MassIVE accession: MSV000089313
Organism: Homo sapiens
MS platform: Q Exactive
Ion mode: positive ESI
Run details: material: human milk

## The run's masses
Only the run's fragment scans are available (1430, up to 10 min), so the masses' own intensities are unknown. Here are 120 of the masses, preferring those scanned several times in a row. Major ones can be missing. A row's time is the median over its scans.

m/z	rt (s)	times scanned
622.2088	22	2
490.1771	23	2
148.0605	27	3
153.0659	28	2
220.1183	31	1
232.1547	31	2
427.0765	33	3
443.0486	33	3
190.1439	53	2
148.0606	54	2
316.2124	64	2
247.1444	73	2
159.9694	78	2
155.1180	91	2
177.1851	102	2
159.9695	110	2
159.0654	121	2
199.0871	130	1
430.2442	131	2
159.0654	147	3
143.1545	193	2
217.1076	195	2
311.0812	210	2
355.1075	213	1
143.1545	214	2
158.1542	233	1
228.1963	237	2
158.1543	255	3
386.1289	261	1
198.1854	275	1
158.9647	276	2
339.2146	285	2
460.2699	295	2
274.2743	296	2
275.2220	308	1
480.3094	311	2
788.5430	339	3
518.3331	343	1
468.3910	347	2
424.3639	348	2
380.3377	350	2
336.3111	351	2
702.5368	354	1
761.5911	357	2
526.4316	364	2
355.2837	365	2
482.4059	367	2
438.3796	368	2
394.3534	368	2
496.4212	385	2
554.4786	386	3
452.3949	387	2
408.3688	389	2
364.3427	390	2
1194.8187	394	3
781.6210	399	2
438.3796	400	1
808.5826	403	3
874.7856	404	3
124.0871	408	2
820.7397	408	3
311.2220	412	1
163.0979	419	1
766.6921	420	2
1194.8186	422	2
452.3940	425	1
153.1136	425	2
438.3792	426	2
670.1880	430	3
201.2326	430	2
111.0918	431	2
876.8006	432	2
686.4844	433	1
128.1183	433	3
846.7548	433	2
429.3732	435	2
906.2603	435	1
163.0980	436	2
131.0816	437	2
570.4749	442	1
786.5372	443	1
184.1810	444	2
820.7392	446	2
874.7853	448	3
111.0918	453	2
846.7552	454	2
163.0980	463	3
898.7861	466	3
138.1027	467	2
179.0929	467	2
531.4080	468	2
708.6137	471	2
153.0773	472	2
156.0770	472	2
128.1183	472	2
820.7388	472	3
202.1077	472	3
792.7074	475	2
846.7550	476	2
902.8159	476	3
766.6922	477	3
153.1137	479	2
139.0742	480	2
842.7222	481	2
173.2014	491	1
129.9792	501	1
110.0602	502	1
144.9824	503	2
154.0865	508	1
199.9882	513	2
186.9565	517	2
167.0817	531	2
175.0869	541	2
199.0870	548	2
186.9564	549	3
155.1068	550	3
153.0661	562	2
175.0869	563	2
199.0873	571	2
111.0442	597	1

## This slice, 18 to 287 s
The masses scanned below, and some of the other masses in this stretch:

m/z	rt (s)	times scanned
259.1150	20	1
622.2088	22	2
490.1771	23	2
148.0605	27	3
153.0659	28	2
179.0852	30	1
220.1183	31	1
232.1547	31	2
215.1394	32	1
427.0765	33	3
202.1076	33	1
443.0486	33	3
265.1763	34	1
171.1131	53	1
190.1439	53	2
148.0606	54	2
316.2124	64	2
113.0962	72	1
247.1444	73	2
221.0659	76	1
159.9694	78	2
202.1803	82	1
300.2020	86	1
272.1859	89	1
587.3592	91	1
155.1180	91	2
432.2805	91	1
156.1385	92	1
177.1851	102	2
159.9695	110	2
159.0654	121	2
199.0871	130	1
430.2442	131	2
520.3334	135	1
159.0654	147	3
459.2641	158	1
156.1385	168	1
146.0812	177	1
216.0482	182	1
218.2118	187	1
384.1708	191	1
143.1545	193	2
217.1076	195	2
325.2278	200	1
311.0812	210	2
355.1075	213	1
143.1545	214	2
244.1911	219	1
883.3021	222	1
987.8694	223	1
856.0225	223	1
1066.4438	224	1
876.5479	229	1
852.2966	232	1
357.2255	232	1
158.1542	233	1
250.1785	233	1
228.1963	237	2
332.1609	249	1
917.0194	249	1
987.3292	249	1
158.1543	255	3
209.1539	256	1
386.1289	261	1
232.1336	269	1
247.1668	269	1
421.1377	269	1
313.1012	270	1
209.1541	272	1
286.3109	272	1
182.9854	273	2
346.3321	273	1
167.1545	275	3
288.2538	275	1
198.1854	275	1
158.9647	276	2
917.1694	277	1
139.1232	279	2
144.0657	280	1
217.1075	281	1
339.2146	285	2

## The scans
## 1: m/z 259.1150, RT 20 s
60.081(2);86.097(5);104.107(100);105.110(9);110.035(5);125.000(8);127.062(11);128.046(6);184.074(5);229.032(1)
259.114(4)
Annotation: Low-mass fragments fit 104.107 C5H14NO+, 86.097 C5H12N+.

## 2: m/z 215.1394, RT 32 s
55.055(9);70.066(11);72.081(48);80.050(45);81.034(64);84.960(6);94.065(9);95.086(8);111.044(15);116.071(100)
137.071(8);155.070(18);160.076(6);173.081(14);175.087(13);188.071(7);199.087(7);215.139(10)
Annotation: Likely formula C10H18N2O3 ([M+H]+, ion C10H19N2O3+). Likely class: Carboxylic acids and derivatives.
Peaks:
  m/z 215.139 C10H19N2O3+ precursor
  m/z 155.070 C8H11O3+ (loss of C2H8N2)
  m/z 137.071 C7H9N2O+
  m/z 116.071 C5H10NO2+ (loss of C5H9NO)
  m/z 111.044 C6H7O2+ (loss of C4H12N2O)
  m/z 95.086 C7H11+ (loss of C3H8N2O3)
  m/z 94.065 C6H8N+ (loss of C4H11NO3)
  m/z 81.034 C5H5O+ (loss of C5H14N2O2)
  m/z 80.050 C5H6N+ (loss of C5H13NO3)
  m/z 72.081 C4H10N+ (loss of C6H9NO3)
  m/z 70.066 C4H8N+ (loss of C6H11NO3)
  m/z 55.055 C4H7+ (loss of C6H12N2O3)

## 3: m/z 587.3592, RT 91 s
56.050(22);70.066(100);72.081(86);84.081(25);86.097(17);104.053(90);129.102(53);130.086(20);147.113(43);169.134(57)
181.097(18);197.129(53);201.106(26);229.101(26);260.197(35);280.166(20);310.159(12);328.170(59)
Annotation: Likely formula C27H50N6O6S ([M+H]+, ion C27H51N6O6S+).
Possible structures for C27H50N6O6S [M+H]+ (probability):
  CSCCC(NC(=O)C1CCCN1C(=O)C(N)C(C)C)C(=O)NC(CC(C)C)C(=O)NC(CCCCN)C(=O)O: 0.22
  CSCCC(NC(=O)C1CCCN1C(=O)C(N)C(C)C)C(=O)NC(CCCCN)C(=O)NC(CC(C)C)C(=O)O (in silico): 0.03
  something else: 0.75
Peaks:
  m/z 328.170 C15H26N3O3S+
  m/z 280.166 C14H22N3O3+
  m/z 260.197 C12H26N3O3+
  m/z 201.106 C9H17N2OS+
  m/z 197.129 C10H17N2O2+
  m/z 181.097 C9H13N2O2+
  m/z 169.134 C9H17N2O+
  m/z 147.113 C6H15N2O2+
  m/z 130.086 C6H12NO2+
  m/z 129.102 C6H13N2O+
  m/z 104.053 C4H10NS+
  m/z 86.097 C5H12N+
  m/z 84.081 C5H10N+
  m/z 72.081 C4H10N+
  m/z 70.066 C4H8N+
  m/z 56.050 C3H6N+

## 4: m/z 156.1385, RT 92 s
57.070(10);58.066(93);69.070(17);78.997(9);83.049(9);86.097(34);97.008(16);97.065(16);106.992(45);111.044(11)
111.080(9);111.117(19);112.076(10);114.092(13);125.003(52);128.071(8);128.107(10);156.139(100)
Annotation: The ion is C9H18NO+.
Possible structures for C9H17NO [M+H]+ (probability):
  Triacetonamine, CC1(C)CC(=O)CC(C)(C)N1: 0.10
  4,4-diethyl-3,3-dimethylazetidin-2-one, CCC1(CC)NC(=O)C1(C)C: 0.03
  something else: 0.87
Peaks:
  m/z 156.139 C9H18NO+ precursor
  m/z 128.107 C7H14NO+ (loss of C2H4)
  m/z 114.092 C6H12NO+ (loss of C3H6)
  m/z 112.076 C6H10NO+ (loss of C3H8)
  m/z 111.117 C8H15+ (loss of CH3NO)
  m/z 111.080 C7H11O+ (loss of C2H7N)
  m/z 97.065 C6H9O+ (loss of C3H9N)
  m/z 86.097 C5H12N+ (loss of C4H6O)
  m/z 83.049 C5H7O+ (loss of C4H11N)
  m/z 69.070 C5H9+ (loss of C4H9NO)
  m/z 58.066 C3H8N+ (loss of C6H10O)
  m/z 57.070 C4H9+ (loss of C5H9NO)

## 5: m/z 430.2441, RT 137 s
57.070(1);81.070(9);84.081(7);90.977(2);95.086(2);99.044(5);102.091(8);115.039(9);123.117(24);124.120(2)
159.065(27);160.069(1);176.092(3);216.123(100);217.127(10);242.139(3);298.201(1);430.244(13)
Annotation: The ion is C21H36NO8+.
Peaks:
  m/z 430.244 C21H36NO8+ precursor
  m/z 216.123 C10H18NO4+
  m/z 159.065 C7H11O4+
  m/z 123.117 C9H15+
  m/z 115.039 C5H7O3+
  m/z 102.091 C5H12NO+
  m/z 99.044 C5H7O2+
  m/z 84.081 C5H10N+
  m/z 81.070 C6H9+

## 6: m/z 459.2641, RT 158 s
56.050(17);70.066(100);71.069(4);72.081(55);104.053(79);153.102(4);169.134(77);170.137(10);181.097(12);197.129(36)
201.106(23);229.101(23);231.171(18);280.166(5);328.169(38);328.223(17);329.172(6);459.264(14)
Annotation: Likely formula C21H38N4O5S ([M+H]+, ion C21H39N4O5S+). Likely class: Carboxylic acids and derivatives.
Peaks:
  m/z 459.264 C21H39N4O5S+ precursor
  m/z 328.223 C16H30N3O4+ (loss of C5H9NOS)
  m/z 328.169 C15H26N3O3S+ (loss of C6H13NO2)
  m/z 280.166 C14H22N3O3+ (loss of C7H17NO2S)
  m/z 231.171 C11H23N2O3+
  m/z 201.106 C9H17N2OS+
  m/z 197.129 C10H17N2O2+
  m/z 181.097 C9H13N2O2+
  m/z 169.134 C9H17N2O+
  m/z 104.053 C4H10NS+
  m/z 72.081 C4H10N+
  m/z 70.066 C4H8N+
  m/z 56.050 C3H6N+

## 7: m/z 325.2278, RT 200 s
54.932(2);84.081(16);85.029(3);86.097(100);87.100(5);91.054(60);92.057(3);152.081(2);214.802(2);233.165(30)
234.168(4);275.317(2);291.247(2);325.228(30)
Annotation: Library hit: Denatonium; C21H29N2O; [M]+; CC[N+](CC)(CC(=O)Nc1c(C)cccc1C)Cc1ccccc1. Isomers are not excluded.
Peaks:
  m/z 325.228 C21H29N2O+ precursor
  m/z 233.165 C14H21N2O+ (loss of C7H8)
  m/z 91.054 C7H7+ benzyl/tropylium
  m/z 86.097 C5H12N+
  m/z 84.081 C5H10N+

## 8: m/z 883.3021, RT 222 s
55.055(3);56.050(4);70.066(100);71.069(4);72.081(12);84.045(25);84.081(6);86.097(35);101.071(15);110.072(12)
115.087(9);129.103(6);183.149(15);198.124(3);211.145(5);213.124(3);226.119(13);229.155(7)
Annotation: Low-mass fragments fit 129.103 C6H13N2O+, 115.087 C5H11N2O+, 110.072 C5H8N3+, 101.071 C4H9N2O+, 86.097 C5H12N+, 84.081 C5H10N+, 84.045 C4H6NO+, 72.081 C4H10N+, 70.066 C4H8N+.

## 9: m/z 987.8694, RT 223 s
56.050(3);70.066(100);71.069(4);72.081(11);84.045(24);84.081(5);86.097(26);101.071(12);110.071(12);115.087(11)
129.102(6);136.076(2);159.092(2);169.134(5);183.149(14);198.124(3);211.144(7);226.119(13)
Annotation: Low-mass fragments fit 169.134 C9H17N2O+, 129.102 C6H13N2O+, 115.087 C5H11N2O+, 110.071 C5H8N3+, 101.071 C4H9N2O+, 86.097 C5H12N+, 84.045 C4H6NO+, 72.081 C4H10N+, 70.066 C4H8N+.

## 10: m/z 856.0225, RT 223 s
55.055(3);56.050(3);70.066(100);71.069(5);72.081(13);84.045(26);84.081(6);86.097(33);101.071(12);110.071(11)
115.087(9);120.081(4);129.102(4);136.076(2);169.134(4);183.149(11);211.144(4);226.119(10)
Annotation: Low-mass fragments fit 115.087 C5H11N2O+, 110.071 C5H8N3+, 101.071 C4H9N2O+, 86.097 C5H12N+, 84.081 C5H10N+, 84.045 C4H6NO+, 72.081 C4H10N+, 70.066 C4H8N+.

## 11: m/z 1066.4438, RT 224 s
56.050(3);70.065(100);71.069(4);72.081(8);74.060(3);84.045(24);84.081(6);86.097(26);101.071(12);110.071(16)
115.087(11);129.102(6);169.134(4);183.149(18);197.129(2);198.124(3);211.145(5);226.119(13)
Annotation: Low-mass fragments fit 129.102 C6H13N2O+, 115.087 C5H11N2O+, 110.071 C5H8N3+, 101.071 C4H9N2O+, 86.097 C5H12N+, 84.081 C5H10N+, 84.045 C4H6NO+, 72.081 C4H10N+, 70.065 C4H8N+.

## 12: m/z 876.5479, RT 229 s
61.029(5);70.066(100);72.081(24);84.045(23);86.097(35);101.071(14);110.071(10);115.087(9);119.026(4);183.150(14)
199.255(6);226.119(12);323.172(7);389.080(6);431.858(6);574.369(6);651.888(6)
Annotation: Low-mass fragments fit 115.087 C5H11N2O+, 110.071 C5H8N3+, 101.071 C4H9N2O+, 86.097 C5H12N+, 84.045 C4H6NO+, 72.081 C4H10N+, 70.066 C4H8N+, 61.029 C2H5O2+.

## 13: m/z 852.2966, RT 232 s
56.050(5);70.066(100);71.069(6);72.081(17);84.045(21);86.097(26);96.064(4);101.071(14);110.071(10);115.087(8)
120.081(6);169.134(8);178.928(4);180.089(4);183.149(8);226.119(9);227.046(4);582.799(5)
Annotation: Low-mass fragments fit 169.134 C9H17N2O+, 120.081 C8H10N+, 115.087 C5H11N2O+, 110.071 C5H8N3+, 101.071 C4H9N2O+, 86.097 C5H12N+, 84.045 C4H6NO+, 72.081 C4H10N+, 70.066 C4H8N+.

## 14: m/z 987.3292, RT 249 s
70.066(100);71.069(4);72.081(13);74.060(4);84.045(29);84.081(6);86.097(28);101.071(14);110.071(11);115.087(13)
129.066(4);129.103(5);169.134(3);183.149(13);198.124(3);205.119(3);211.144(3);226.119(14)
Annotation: Low-mass fragments fit 129.103 C6H13N2O+, 115.087 C5H11N2O+, 110.071 C5H8N3+, 101.071 C4H9N2O+, 86.097 C5H12N+, 84.081 C5H10N+, 84.045 C4H6NO+, 72.081 C4H10N+, 70.066 C4H8N+.

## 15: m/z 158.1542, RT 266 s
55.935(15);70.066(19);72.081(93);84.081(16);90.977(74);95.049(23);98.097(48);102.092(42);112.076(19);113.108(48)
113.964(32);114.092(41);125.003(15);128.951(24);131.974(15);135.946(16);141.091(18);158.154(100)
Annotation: Likely formula C9H19NO ([M+H]+, ion C9H20NO+).

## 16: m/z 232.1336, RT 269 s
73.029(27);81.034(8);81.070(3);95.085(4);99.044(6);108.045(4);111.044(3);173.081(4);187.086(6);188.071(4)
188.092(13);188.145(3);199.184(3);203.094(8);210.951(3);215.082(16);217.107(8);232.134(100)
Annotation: [M+H]+ of C14H17NO2, probably 7-Diethylamino-4-methylcoumarin, CCN(CC)c1ccc2c(C)cc(=O)oc2c1. Likely class: Coumarins and derivatives.
Possible structures for C14H17NO2 [M+H]+ (probability):
  7-Diethylamino-4-methylcoumarin, CCN(CC)c1ccc2c(C)cc(=O)oc2c1: 0.78
  something else: 0.22
Peaks:
  m/z 232.134 C14H18NO2+ precursor
  m/z 203.094 C12H13NO2+•
  m/z 188.071 C11H10NO2+ (loss of C3H8)
  m/z 111.044 C6H7O2+ (loss of C8H11N)
  m/z 108.045 C6H6NO+ (loss of C8H12O)
  m/z 99.044 C5H7O2+ (loss of C9H11N)
  m/z 95.085 C7H11+ (loss of C7H7NO2)
  m/z 81.070 C6H9+ (loss of C8H9NO2)
  m/z 81.034 C5H5O+ (loss of C9H13NO)
  m/z 73.029 C3H5O2+ (loss of C11H13N)

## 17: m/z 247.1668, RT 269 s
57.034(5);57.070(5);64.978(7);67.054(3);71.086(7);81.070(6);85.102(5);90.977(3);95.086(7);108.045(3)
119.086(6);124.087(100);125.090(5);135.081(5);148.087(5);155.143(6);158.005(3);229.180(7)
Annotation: Ion formula probably C12H19N6+. This scan alone may not settle the call.
Peaks:
  m/z 148.087 C8H10N3+ (loss of C4H9N3)
  m/z 124.087 C6H10N3+ (loss of C6H9N3)
  m/z 95.086 C7H11+ (loss of C5H8N6)
  m/z 85.102 C6H13+ (loss of C6H6N6)
  m/z 81.070 C6H9+ (loss of C6H10N6)
  m/z 71.086 C5H11+ (loss of C7H8N6)
  m/z 57.070 C4H9+ (loss of C8H10N6)

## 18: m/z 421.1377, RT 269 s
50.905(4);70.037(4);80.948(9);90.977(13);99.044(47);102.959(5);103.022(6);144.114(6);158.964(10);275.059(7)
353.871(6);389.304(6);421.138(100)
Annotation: Low-mass fragments fit 99.044 C5H7O2+. Tentative formulas, best first: C16H26N2O9P+ 0.11.

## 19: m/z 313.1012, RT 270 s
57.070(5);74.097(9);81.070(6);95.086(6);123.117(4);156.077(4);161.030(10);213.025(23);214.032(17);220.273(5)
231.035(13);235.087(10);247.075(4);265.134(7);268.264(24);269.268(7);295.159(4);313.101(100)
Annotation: Low-mass fragments fit 156.077 C6H10N3O2+, 95.086 C7H11+, 81.070 C6H9+, 74.097 C4H12N+, 57.070 C4H9+.

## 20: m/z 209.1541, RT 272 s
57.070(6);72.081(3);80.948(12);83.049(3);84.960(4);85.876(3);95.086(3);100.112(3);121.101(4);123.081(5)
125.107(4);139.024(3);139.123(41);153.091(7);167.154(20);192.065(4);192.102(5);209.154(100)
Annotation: Ion formula probably C13H21O2+. This scan alone may not settle the call.

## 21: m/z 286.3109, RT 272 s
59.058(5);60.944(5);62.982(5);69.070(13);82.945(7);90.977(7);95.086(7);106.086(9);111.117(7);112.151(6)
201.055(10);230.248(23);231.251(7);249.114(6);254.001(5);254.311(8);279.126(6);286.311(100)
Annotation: Ion formula probably C18H40NO+.

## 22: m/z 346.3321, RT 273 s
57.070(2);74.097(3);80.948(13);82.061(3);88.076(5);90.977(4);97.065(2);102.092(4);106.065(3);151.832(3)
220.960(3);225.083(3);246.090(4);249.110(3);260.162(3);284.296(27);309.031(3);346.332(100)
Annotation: [M+H]+ of C20H43NO3; a weak lead is 2-[2-(2-hydroxyethoxy)ethyl-tetradecylamino]ethanol, CCCCCCCCCCCCCCN(CCO)CCOCCO or something close to it.
Peaks:
  m/z 346.332 C20H44NO3+ precursor
  m/z 284.296 C18H38NO+ (loss of C2H6O2)
  m/z 102.092 C5H12NO+
  m/z 97.065 C6H9O+
  m/z 88.076 C4H10NO+
  m/z 74.097 C4H12N+
  m/z 57.070 C4H9+

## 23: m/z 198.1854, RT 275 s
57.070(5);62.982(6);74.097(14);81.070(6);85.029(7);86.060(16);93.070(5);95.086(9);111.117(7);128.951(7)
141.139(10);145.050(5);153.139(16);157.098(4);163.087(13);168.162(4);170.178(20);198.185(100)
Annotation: Likely formula C12H23NO ([M+H]+, ion C12H24NO+).

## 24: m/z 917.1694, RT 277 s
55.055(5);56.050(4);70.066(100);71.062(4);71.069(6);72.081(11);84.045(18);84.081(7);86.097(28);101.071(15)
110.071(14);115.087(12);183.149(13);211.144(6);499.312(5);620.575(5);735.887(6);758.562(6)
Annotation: Low-mass fragments fit 115.087 C5H11N2O+, 110.071 C5H8N3+, 101.071 C4H9N2O+, 86.097 C5H12N+, 84.081 C5H10N+, 84.045 C4H6NO+, 72.081 C4H10N+, 70.066 C4H8N+.

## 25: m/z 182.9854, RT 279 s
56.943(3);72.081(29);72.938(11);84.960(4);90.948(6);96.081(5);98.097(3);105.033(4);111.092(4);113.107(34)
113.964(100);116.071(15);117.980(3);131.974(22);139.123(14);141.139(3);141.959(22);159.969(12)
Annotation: Likely inorganic or metal-containing ion.

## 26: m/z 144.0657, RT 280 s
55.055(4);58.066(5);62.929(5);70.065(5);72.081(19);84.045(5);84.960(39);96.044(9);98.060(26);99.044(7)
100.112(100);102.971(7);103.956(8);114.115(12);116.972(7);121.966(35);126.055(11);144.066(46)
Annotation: The ion is C6H10NO3+. This ion alone may not settle the call. Much of the strong signal is not assigned to this ion.

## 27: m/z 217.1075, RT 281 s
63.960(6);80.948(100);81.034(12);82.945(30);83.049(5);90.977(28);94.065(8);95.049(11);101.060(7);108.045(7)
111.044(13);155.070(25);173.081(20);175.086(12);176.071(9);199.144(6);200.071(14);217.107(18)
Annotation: Ion formula probably C10H17O5+. The call may need more than this one scan. Much of the strong signal is not assigned to this ion.

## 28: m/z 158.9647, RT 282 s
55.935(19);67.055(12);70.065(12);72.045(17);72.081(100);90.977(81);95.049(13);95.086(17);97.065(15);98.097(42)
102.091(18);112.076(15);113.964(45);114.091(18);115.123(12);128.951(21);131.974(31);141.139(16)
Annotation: Likely salt cluster ion. This scan alone may not settle the call.

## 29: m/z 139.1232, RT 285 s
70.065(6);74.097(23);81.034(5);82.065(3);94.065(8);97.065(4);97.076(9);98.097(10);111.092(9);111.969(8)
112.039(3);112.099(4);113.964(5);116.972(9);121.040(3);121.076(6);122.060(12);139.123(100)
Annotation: Ion formula probably C8H15N2+.
Peaks:
  m/z 139.123 C8H15N2+ precursor
  m/z 111.092 C6H11N2+ (loss of C2H4)
  m/z 98.097 C6H12N+ (loss of C2H3N)
  m/z 97.076 C5H9N2+ (loss of C3H6)
  m/z 94.065 C6H8N+ (loss of C2H7N)
  m/z 82.065 C5H8N+ (loss of C3H7N)
  m/z 74.097 C4H12N+ (loss of C4H3N)
  m/z 70.065 C4H8N+ (loss of C4H7N)

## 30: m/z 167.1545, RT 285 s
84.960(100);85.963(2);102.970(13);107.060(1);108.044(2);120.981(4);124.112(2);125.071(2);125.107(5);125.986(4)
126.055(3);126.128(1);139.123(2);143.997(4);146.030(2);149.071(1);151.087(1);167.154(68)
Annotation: Ion formula probably C10H19N2+. The call may need more than this one scan. Much of the strong signal is not assigned to this ion.

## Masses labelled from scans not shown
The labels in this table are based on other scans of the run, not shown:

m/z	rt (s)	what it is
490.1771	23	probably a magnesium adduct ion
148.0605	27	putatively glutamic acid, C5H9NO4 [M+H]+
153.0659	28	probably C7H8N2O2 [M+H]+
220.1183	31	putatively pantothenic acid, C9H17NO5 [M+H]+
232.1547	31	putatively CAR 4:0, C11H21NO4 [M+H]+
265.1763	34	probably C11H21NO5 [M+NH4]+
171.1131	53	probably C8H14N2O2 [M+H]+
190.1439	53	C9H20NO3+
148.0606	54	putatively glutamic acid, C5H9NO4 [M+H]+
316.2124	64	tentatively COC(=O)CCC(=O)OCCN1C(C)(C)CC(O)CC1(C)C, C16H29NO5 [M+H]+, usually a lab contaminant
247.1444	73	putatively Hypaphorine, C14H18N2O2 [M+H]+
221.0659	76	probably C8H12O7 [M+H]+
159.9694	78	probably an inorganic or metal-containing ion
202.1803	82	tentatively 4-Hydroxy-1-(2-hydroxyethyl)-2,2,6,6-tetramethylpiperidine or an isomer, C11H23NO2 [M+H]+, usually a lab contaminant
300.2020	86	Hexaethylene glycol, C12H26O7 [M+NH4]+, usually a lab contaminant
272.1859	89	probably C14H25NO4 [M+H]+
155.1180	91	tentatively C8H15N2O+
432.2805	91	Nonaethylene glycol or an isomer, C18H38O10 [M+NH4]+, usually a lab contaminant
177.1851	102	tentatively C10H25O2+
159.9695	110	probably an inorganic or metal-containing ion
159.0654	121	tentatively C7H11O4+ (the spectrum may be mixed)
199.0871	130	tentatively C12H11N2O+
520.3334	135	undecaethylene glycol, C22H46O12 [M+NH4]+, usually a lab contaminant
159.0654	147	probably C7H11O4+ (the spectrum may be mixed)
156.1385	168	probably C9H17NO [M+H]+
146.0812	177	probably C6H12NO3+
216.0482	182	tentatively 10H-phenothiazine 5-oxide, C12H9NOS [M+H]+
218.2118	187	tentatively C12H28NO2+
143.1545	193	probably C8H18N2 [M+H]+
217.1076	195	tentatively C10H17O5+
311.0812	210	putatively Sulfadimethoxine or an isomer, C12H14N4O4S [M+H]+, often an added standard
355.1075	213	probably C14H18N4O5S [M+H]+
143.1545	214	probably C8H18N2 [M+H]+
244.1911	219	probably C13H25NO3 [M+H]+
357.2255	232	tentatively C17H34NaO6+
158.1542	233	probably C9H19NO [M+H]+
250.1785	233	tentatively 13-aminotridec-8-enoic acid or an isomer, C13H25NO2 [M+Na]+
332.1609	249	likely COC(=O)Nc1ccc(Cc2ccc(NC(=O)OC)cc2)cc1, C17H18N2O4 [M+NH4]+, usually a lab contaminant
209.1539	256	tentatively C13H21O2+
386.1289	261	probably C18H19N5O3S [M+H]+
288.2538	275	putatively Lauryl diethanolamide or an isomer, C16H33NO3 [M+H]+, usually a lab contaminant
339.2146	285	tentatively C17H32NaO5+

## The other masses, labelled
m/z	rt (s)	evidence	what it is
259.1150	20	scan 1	not assigned
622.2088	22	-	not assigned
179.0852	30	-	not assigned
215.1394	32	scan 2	probably C10H18N2O3 [M+H]+
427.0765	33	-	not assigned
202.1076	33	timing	probably [M+H-H2O]+ of the molecule that gives 220.1183 (putatively pantothenic acid)
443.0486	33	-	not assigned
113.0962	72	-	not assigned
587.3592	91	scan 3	probably C27H50N6O6S [M+H]+
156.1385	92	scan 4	C9H18NO+
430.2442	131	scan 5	C21H36NO8+
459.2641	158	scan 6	probably C21H38N4O5S [M+H]+
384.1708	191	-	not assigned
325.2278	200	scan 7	putatively Denatonium, C21H29N2O [M]+, usually a lab contaminant
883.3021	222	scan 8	not assigned
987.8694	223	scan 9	not assigned
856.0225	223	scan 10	not assigned
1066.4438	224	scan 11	not assigned
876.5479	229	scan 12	not assigned
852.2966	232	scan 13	not assigned
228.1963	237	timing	probably [M+H]+ of the molecule that gives 250.1785 (tentatively 13-aminotridec-8-enoic acid or an isomer)
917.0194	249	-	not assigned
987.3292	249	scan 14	not assigned
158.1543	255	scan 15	probably C9H19NO [M+H]+
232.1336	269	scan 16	likely 7-Diethylamino-4-methylcoumarin, C14H17NO2 [M+H]+, usually a lab contaminant
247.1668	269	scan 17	tentatively C12H19N6+
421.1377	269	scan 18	not assigned
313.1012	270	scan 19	not assigned
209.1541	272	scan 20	tentatively C13H21O2+
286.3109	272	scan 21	tentatively C18H40NO+
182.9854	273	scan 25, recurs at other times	probably an inorganic or metal-containing ion (perhaps background, or a peak's tail)
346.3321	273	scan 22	tentatively 2-[2-(2-hydroxyethoxy)ethyl-tetradecylamino]ethanol or an isomer, C20H43NO3 [M+H]+, usually a lab contaminant
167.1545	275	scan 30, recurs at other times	tentatively C10H19N2+ (the spectrum may be mixed) (perhaps background, or a peak's tail)
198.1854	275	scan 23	probably C12H23NO [M+H]+
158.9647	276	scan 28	probably a salt cluster ion
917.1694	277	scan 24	not assigned
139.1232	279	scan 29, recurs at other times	tentatively C8H15N2+ (perhaps background, or a peak's tail)
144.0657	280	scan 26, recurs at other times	probably C6H10NO3+ (the spectrum may be mixed) (perhaps background, or a peak's tail)
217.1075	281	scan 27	tentatively C10H17O5+ (the spectrum may be mixed)

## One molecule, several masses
- At 31 s, 2 masses probably come from one molecule, putatively pantothenic acid (C9H17NO5): 220.1183 [M+H]+ and 202.1076 [M+H-H2O]+.
- At 233 s, 2 masses probably come from one molecule, tentatively 13-aminotridec-8-enoic acid or an isomer (C13H25NO2): 250.1785 [M+Na]+ and 228.1963 [M+H]+.